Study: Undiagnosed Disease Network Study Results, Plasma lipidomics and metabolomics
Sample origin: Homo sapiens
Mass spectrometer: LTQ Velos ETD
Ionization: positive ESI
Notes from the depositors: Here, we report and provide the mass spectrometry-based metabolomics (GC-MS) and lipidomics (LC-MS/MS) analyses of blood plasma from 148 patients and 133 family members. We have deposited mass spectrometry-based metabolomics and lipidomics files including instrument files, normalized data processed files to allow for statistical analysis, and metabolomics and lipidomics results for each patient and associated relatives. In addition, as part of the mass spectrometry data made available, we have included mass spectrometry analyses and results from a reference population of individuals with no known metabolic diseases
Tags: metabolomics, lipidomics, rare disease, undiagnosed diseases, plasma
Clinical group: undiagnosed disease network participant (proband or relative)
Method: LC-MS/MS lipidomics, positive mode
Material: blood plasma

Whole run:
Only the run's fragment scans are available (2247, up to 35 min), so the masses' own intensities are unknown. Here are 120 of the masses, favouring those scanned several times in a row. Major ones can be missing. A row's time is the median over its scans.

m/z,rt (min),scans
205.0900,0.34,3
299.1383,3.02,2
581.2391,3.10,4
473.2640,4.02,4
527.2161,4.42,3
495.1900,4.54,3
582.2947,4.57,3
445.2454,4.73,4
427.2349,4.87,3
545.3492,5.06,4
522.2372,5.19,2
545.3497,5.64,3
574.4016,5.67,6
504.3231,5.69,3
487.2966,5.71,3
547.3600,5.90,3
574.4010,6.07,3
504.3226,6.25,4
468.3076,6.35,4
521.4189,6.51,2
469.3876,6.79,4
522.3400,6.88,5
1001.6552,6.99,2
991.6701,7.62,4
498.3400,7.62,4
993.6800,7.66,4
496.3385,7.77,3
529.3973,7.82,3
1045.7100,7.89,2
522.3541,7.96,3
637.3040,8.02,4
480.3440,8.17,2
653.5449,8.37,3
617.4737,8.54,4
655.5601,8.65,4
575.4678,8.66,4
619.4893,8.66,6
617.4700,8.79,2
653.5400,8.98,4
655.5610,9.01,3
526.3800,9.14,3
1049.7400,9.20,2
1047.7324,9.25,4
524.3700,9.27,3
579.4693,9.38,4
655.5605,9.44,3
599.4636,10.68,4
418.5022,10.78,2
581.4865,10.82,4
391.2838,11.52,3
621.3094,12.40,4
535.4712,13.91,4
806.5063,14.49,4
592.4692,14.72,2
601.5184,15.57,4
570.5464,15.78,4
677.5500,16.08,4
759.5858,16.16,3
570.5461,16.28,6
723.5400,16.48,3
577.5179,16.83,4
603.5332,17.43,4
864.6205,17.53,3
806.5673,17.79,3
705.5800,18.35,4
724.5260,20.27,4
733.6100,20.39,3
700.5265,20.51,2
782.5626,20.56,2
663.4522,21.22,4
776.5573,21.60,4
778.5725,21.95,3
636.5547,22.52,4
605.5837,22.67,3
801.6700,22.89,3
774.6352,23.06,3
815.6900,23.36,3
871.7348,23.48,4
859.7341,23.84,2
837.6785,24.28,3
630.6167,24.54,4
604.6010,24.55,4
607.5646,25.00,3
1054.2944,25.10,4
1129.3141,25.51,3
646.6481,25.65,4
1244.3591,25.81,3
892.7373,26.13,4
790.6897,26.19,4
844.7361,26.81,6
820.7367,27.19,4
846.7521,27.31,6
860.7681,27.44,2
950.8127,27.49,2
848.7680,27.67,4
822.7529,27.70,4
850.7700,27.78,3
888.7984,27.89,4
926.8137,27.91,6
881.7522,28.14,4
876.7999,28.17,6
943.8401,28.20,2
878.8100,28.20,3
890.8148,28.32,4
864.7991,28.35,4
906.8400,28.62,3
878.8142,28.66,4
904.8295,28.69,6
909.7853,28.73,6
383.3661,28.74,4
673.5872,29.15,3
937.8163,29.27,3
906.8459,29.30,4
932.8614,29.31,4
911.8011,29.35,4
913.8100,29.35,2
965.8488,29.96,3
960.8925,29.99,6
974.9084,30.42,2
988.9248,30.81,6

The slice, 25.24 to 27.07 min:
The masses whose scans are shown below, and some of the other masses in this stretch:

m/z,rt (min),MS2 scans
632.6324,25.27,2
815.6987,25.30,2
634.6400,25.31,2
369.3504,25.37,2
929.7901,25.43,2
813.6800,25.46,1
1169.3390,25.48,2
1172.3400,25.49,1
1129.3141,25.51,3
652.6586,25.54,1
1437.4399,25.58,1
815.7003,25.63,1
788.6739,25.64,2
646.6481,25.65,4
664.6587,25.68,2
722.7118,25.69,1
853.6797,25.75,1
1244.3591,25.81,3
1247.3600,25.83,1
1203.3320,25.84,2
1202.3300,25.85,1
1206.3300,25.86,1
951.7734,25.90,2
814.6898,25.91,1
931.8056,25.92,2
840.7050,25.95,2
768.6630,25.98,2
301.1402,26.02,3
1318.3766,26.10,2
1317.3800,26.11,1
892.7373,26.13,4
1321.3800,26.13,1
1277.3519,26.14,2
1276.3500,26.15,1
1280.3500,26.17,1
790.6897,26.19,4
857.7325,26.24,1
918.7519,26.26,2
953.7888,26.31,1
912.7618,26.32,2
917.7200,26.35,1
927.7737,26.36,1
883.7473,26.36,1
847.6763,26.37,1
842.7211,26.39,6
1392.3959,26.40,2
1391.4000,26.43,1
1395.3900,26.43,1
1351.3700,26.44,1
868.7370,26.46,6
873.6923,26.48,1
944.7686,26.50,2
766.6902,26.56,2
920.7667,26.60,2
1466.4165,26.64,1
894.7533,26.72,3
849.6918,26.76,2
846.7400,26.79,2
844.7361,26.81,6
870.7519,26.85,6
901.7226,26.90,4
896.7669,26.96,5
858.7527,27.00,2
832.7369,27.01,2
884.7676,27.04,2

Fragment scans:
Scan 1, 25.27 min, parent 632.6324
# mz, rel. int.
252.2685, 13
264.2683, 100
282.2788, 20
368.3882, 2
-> [M+H-H2O]+ of Cer 18:1;O2/24:0, C42H83NO3 (rule-based lipid annotation). Double-bond positions are not determined.
Assigned peaks: m/z 252.2685 C17H34N+ | m/z 264.2683 C18H34N+ | m/z 282.2788 C18H36NO+

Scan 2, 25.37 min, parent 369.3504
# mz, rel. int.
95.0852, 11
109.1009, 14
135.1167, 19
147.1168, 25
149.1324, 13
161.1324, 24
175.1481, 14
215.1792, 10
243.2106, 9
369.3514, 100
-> Ion formula C27H45+; adduct and structure open. Likely class: Steroids and steroid derivatives.
Assigned peaks: m/z 95.0852 C7H11+ | m/z 109.1009 C8H13+ | m/z 135.1167 C10H15+ | m/z 147.1168 C11H15+ | m/z 149.1324 C11H17+ | m/z 161.1324 C12H17+ | m/z 175.1481 C13H19+ | m/z 215.1792 C16H23+ | m/z 243.2106 C18H27+ | m/z 369.3514 C27H45+ precursor

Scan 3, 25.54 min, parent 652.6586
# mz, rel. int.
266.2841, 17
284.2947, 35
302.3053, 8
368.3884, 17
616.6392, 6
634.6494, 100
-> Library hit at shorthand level: Cer 42:0;O2 | C42H85NO3 | [M+H]+. Compound class: ceramide.
Assigned peaks: m/z 266.2841 C18H36N+ | m/z 284.2947 C18H38NO+ | m/z 302.3053 C18H40NO2+ | m/z 368.3884 C24H50NO+ | m/z 616.6392 C42H82NO+ (2 H2O lost) | m/z 634.6494 C42H84NO2+ (H2O lost)

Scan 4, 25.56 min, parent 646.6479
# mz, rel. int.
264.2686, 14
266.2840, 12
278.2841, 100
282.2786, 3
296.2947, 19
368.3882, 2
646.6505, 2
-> Ion formula C43H84NO2+; adduct and structure open. Likely class: Sphingolipids.
Assigned peaks: m/z 264.2686 C18H34N+ | m/z 266.2840 C18H36N+ | m/z 278.2841 C19H36N+ | m/z 296.2947 C19H38NO+ | m/z 646.6505 C43H84NO2+ precursor

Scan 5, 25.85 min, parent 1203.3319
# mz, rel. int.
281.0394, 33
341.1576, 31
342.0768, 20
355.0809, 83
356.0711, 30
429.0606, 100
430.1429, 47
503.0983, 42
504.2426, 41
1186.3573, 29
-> Reads as siloxane background ion. This scan alone may not settle the call.

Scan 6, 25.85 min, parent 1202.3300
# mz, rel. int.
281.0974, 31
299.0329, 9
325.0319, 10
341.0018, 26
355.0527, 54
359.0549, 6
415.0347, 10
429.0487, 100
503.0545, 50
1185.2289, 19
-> Reads as siloxane background ion. This scan alone may not settle the call.

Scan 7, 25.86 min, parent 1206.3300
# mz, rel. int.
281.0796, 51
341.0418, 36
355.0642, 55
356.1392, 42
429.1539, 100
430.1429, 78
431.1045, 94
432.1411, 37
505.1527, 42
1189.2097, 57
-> Reads as siloxane background ion. This scan alone may not settle the call.

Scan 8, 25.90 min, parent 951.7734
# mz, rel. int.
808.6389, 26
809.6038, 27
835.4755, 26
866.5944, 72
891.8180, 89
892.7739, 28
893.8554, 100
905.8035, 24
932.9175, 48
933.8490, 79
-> Ion formula probably C59H103N2O7+. This ion alone may not settle the call.

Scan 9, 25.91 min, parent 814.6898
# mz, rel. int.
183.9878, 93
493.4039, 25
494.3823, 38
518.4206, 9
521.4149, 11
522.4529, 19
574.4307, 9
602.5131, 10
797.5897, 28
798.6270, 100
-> Ion formula probably C51H92NO6+.

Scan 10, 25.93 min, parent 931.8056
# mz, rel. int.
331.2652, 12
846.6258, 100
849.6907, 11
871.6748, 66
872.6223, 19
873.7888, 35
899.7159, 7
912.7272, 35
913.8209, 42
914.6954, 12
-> Ion formula probably C57H107N2O7+. This ion alone may not settle the call.

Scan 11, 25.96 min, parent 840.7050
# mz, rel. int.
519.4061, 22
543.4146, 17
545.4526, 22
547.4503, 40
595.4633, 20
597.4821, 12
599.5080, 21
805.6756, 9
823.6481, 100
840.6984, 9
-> Ion formula probably C53H94NO6+. Some main peaks are unassigned, so the spectrum may be mixed.

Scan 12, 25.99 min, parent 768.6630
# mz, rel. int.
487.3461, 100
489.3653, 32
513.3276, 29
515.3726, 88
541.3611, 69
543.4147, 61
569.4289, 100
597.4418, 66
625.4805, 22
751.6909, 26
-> Ion formula probably C53H86NO2+. This scan alone may not settle the call.

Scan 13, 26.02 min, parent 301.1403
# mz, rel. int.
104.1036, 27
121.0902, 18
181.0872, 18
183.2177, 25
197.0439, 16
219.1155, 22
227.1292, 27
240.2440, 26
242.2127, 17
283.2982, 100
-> Ion formula C16H22NaO4+; adduct and structure open. This ion alone may not settle the call. Some main peaks are unassigned, so the spectrum may be mixed.

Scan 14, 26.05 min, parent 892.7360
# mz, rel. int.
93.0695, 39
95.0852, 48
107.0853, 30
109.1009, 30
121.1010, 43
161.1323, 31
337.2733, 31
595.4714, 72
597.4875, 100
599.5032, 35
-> [M+NH4]+ of TG 54:8, C57H94O6 (rule-based lipid annotation).
Assigned peaks: m/z 93.0695 C7H9+ | m/z 95.0852 C7H11+ | m/z 107.0853 C8H11+ | m/z 109.1009 C8H13+ | m/z 121.1010 C9H13+ | m/z 161.1323 C12H17+ | m/z 337.2733 C21H37O3+ | m/z 595.4714 C39H63O4+ | m/z 597.4875 C39H65O4+ | m/z 599.5032 C39H67O4+

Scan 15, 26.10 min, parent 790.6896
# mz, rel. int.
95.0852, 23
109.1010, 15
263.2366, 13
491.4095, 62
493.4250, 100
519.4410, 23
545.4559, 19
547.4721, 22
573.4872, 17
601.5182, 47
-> Level 3: TG 46:3 | C49H88O6 | [M+NH4]+. Sum composition; the individual chains are not resolved.
Assigned peaks: m/z 95.0852 C7H11+ | m/z 109.1010 C8H13+ | m/z 263.2366 C18H31O+ | m/z 491.4095 C31H55O4+ | m/z 493.4250 C31H57O4+ | m/z 519.4410 C33H59O4+ | m/z 545.4559 C35H61O4+ | m/z 547.4721 C35H63O4+ | m/z 573.4872 C37H65O4+ | m/z 601.5182 C39H69O4+

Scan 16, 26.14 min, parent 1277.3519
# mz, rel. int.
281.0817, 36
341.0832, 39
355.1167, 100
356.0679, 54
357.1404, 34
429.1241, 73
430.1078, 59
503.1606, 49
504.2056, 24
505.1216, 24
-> Reads as siloxane background ion. This scan alone may not settle the call.

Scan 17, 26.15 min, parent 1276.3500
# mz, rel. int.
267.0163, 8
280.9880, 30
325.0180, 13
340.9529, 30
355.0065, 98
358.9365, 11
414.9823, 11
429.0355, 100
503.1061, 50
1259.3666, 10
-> Reads as siloxane background ion. This scan alone may not settle the call.

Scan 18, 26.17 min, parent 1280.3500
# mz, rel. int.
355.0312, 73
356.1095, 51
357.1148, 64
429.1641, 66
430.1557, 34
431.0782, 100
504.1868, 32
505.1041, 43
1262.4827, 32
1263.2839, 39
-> Reads as siloxane background ion. This scan alone may not settle the call.

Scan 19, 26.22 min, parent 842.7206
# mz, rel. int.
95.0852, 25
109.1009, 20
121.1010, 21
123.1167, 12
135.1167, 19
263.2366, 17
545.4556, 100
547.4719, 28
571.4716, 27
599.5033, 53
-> Lipid: TG 50:5 (C53H92O6, [M+NH4]+).
Assigned peaks: m/z 95.0852 C7H11+ | m/z 109.1009 C8H13+ | m/z 121.1010 C9H13+ | m/z 123.1167 C9H15+ | m/z 135.1167 C10H15+ | m/z 263.2366 C18H31O+ | m/z 545.4556 C35H61O4+ | m/z 547.4719 C35H63O4+ | m/z 571.4716 C37H63O4+ | m/z 599.5033 C39H67O4+

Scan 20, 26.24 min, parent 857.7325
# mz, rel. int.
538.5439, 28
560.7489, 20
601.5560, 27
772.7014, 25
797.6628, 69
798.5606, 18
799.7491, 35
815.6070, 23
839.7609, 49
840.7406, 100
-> Ion formula probably C53H97N2O6+. This ion alone may not settle the call.

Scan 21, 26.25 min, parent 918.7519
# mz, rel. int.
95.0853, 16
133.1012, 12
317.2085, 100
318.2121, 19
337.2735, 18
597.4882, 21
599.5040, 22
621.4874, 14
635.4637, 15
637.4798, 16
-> triacylglycerol; TG 56:9; C59H96O6; [M+NH4]+. Only the total of carbons and double bonds is known.
Assigned peaks: m/z 95.0853 C7H11+ | m/z 133.1012 C10H13+ | m/z 337.2735 C21H37O3+ | m/z 597.4882 C39H65O4+ | m/z 599.5040 C39H67O4+ | m/z 621.4874 C41H65O4+ | m/z 637.4798 C41H65O5+

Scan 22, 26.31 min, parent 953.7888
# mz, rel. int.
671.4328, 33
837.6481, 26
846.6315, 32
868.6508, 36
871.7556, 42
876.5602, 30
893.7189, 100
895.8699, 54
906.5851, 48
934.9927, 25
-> Ion formula probably C59H105N2O7+. This ion alone may not settle the call.

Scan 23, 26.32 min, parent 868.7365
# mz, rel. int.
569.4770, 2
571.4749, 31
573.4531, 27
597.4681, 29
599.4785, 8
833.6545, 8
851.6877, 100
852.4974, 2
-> Ion formula C55H98NO6+; adduct and structure open. This scan alone may not settle the call. Some main peaks are unassigned, so the spectrum may be mixed.

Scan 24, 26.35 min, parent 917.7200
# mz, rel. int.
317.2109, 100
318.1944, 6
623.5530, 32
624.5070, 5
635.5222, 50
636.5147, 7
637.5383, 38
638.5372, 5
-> Ion formula probably C57H98NaO7+.
Assigned peaks: m/z 317.2109 C20H29O3+

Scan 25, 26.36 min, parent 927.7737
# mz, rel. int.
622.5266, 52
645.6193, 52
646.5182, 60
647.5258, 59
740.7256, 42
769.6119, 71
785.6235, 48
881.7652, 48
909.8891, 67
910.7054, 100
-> Ion formula probably C57H103N2O7+. This ion alone may not settle the call.

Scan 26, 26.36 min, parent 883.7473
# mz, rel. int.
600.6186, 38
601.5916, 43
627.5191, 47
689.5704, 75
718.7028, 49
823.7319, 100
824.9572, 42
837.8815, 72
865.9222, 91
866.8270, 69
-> Ion formula probably C55H99N2O6+. This ion alone may not settle the call.

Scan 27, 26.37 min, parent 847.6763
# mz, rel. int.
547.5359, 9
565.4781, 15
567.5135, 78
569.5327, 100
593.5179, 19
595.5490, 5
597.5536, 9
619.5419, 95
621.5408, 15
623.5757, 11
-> Appears at about the same time as scan 19, and the two masses fit one molecule, C53H92O6, as [M+NH4]+ there and [M+Na]+ here. The ion is then C53H92NaO6+.
Assigned peaks: m/z 565.4781 C33H66NaO5+ | m/z 567.5135 C39H67O2+ | m/z 621.5408 C37H74NaO5+ | m/z 623.5757 C43H75O2+

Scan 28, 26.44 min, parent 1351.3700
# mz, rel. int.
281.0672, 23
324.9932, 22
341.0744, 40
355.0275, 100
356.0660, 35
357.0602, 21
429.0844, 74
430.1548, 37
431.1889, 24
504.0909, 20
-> Reads as siloxane background ion. This scan alone may not settle the call.

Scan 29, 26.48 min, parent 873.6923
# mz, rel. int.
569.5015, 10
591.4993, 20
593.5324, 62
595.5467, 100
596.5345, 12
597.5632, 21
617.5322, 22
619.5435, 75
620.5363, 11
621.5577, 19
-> Ion formula C55H94NaO6+; adduct and structure open. This scan alone may not settle the call.

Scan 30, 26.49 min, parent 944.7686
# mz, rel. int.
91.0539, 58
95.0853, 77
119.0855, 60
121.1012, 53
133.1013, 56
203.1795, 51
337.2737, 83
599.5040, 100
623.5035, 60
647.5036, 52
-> Level 3: TG 58:10 | C61H98O6 | [M+NH4]+. Only the total of carbons and double bonds is known.
Assigned peaks: m/z 91.0539 C7H7+ | m/z 95.0853 C7H11+ | m/z 119.0855 C9H11+ | m/z 121.1012 C9H13+ | m/z 133.1013 C10H13+ | m/z 203.1795 C15H23+ | m/z 337.2737 C21H37O3+ | m/z 599.5040 C39H67O4+ | m/z 623.5035 C41H67O4+ | m/z 647.5036 C43H67O4+

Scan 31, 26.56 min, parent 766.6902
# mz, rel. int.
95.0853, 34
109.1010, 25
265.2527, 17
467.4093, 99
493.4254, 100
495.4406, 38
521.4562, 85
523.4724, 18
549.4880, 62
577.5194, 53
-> Level 3: TG 44:1 | C47H88O6 | [M+NH4]+. Sum composition; the individual chains are not resolved.
Assigned peaks: m/z 95.0853 C7H11+ | m/z 109.1010 C8H13+ | m/z 265.2527 C18H33O+ | m/z 467.4093 C29H55O4+ | m/z 493.4254 C31H57O4+ | m/z 495.4406 C31H59O4+ | m/z 521.4562 C33H61O4+ | m/z 523.4724 C33H63O4+ | m/z 549.4880 C35H65O4+ | m/z 577.5194 C37H69O4+

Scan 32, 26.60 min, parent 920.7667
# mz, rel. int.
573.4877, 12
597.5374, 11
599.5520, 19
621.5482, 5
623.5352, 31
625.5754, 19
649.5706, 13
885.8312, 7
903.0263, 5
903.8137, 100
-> Ion formula probably C59H102NO6+.

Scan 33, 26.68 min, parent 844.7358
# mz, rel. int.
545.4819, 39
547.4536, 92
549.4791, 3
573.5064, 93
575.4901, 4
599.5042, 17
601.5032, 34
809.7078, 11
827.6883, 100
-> Ion formula C53H98NO6+; adduct and structure open. This scan alone may not settle the call.

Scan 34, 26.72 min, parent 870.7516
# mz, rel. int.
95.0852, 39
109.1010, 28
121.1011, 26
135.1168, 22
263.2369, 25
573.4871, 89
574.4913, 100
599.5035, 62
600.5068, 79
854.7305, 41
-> triacylglycerol; TG 52:5; C55H96O6; [M+NH4]+.
Assigned peaks: m/z 95.0852 C7H11+ | m/z 109.1010 C8H13+ | m/z 121.1011 C9H13+ | m/z 135.1168 C10H15+ | m/z 263.2369 C18H31O+ | m/z 573.4871 C37H65O4+ | m/z 599.5035 C39H67O4+

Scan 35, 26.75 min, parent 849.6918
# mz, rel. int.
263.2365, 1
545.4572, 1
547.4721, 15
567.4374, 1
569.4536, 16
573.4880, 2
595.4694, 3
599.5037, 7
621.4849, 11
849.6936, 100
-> Ion formula probably C53H94NaO6+.
Assigned peaks: m/z 263.2365 C18H31O+ | m/z 545.4572 C35H61O4+ | m/z 547.4721 C35H63O4+ | m/z 567.4374 C35H60NaO4+ | m/z 573.4880 C37H65O4+ | m/z 599.5037 C39H67O4+ | m/z 621.4849 C39H66NaO4+ | m/z 849.6936 C53H94NaO6+ precursor

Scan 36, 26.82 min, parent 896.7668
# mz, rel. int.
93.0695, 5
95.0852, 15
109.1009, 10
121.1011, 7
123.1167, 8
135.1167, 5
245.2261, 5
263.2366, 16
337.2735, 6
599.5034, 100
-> triacylglycerol; TG 54:6; C57H98O6; [M+NH4]+. Sum composition; the individual chains are not resolved.
Assigned peaks: m/z 93.0695 C7H9+ | m/z 95.0852 C7H11+ | m/z 109.1009 C8H13+ | m/z 121.1011 C9H13+ | m/z 123.1167 C9H15+ | m/z 135.1167 C10H15+ | m/z 245.2261 C18H29+ | m/z 263.2366 C18H31O+ | m/z 337.2735 C21H37O3+ | m/z 599.5034 C39H67O4+

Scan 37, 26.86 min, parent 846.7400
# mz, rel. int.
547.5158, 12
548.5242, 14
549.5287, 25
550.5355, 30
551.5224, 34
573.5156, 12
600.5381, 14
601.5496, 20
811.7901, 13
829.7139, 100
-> Ion formula probably C53H98NO6+. What was isolated is the M+2 isotope of that ion.

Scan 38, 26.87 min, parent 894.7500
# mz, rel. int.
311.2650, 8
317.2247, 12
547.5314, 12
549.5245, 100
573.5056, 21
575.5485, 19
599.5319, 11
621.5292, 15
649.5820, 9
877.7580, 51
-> Ion formula probably C57H100NO6+.

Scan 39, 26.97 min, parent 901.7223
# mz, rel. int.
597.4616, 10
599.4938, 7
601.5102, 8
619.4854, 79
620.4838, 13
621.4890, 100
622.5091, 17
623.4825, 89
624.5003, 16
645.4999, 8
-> Appears at about the same time as scan 36, and together they fit one molecule, C57H98O6, as [M+NH4]+ there and [M+Na]+ here. That would make the ion C57H98NaO6+.

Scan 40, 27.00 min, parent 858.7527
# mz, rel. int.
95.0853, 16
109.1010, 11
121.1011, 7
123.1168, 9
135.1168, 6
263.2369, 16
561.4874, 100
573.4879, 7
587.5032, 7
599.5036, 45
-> Lipid: TG 51:4 (C54H96O6, [M+NH4]+). Sum composition; the individual chains are not resolved.
Assigned peaks: m/z 95.0853 C7H11+ | m/z 109.1010 C8H13+ | m/z 121.1011 C9H13+ | m/z 123.1168 C9H15+ | m/z 135.1168 C10H15+ | m/z 263.2369 C18H31O+ | m/z 561.4874 C36H65O4+ | m/z 573.4879 C37H65O4+ | m/z 587.5032 C38H67O4+ | m/z 599.5036 C39H67O4+

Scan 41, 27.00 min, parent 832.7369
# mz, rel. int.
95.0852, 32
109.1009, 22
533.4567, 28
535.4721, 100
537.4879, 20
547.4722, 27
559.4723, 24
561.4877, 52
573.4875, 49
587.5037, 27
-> Lipid: TG 49:3 (C52H94O6, [M+NH4]+).
Assigned peaks: m/z 95.0852 C7H11+ | m/z 109.1009 C8H13+ | m/z 533.4567 C34H61O4+ | m/z 535.4721 C34H63O4+ | m/z 537.4879 C34H65O4+ | m/z 547.4722 C35H63O4+ | m/z 559.4723 C36H63O4+ | m/z 561.4877 C36H65O4+ | m/z 573.4875 C37H65O4+ | m/z 587.5037 C38H67O4+

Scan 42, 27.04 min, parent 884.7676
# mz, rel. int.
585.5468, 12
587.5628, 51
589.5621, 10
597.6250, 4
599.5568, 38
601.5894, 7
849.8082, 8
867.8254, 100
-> Ion formula probably C56H102NO6+.

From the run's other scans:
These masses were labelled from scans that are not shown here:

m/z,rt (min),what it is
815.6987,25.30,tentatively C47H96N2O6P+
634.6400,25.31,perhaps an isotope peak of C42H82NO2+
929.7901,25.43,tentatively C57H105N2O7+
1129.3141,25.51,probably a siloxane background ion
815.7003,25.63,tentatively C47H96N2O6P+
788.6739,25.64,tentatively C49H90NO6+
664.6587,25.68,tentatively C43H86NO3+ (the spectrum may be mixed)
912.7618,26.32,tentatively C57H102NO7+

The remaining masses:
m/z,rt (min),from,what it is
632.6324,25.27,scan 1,"Cer 18:1;O2/24:0, C42H83NO3 [M+H-H2O]+"
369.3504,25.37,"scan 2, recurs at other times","C27H45+ (perhaps background, or a peak's tail)"
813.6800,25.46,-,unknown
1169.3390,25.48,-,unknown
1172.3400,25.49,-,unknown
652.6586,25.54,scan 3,"putatively Cer 42:0;O2, C42H85NO3 [M+H]+"
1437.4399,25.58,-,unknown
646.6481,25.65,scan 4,C43H84NO2+
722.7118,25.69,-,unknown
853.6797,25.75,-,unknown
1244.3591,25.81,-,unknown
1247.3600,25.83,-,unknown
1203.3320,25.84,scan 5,probably a siloxane background ion
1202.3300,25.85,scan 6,probably a siloxane background ion
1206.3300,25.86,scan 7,probably a siloxane background ion
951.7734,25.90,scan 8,tentatively C59H103N2O7+
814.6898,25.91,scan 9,tentatively C51H92NO6+
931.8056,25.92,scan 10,tentatively C57H107N2O7+
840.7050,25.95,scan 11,tentatively C53H94NO6+ (the spectrum may be mixed)
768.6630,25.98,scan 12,tentatively C53H86NO2+
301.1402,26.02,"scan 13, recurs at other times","probably C16H22NaO4+ (the spectrum may be mixed) (perhaps background, or a peak's tail)"
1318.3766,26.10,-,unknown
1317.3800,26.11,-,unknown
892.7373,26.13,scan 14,"TG 54:8, C57H94O6 [M+NH4]+"
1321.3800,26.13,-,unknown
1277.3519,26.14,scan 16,probably a siloxane background ion
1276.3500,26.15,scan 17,probably a siloxane background ion
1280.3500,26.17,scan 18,probably a siloxane background ion
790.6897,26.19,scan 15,"TG 46:3, C49H88O6 [M+NH4]+"
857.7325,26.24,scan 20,tentatively C53H97N2O6+
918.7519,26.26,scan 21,"TG 56:9, C59H96O6 [M+NH4]+"
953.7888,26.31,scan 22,tentatively C59H105N2O7+
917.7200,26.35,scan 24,tentatively C57H98NaO7+
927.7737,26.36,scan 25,tentatively C57H103N2O7+
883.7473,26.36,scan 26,tentatively C55H99N2O6+
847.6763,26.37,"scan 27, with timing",probably [M+Na]+ of the molecule that gives 842.7211 (TG 50:5)
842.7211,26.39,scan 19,"TG 50:5, C53H92O6 [M+NH4]+"
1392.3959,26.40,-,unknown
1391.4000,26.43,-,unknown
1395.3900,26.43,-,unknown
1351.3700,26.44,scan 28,probably a siloxane background ion
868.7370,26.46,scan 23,probably C55H98NO6+ (the spectrum may be mixed)
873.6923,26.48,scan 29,probably C55H94NaO6+
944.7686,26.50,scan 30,"TG 58:10, C61H98O6 [M+NH4]+"
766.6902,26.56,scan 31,"TG 44:1, C47H88O6 [M+NH4]+"
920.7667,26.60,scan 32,tentatively C59H102NO6+
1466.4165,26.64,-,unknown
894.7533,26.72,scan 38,tentatively C57H100NO6+
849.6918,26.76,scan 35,tentatively C53H94NaO6+
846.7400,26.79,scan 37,perhaps an isotope peak of C53H98NO6+
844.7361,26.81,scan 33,probably C53H98NO6+
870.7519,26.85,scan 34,"TG 52:5, C55H96O6 [M+NH4]+"
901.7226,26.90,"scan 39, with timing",probably [M+Na]+ of the molecule that gives 896.7669 (TG 54:6)
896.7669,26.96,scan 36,"TG 54:6, C57H98O6 [M+NH4]+"
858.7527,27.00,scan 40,"TG 51:4, C54H96O6 [M+NH4]+"
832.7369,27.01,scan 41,"TG 49:3, C52H94O6 [M+NH4]+"
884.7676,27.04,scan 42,tentatively C56H102NO6+

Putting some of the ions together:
- At 26.39 min, 2 masses probably come from one molecule, TG 50:5 (C53H92O6): 842.7211 [M+NH4]+ and 847.6763 [M+Na]+.
- At 26.96 min, 2 masses probably come from one molecule, TG 54:6 (C57H98O6): 896.7669 [M+NH4]+ and 901.7226 [M+Na]+.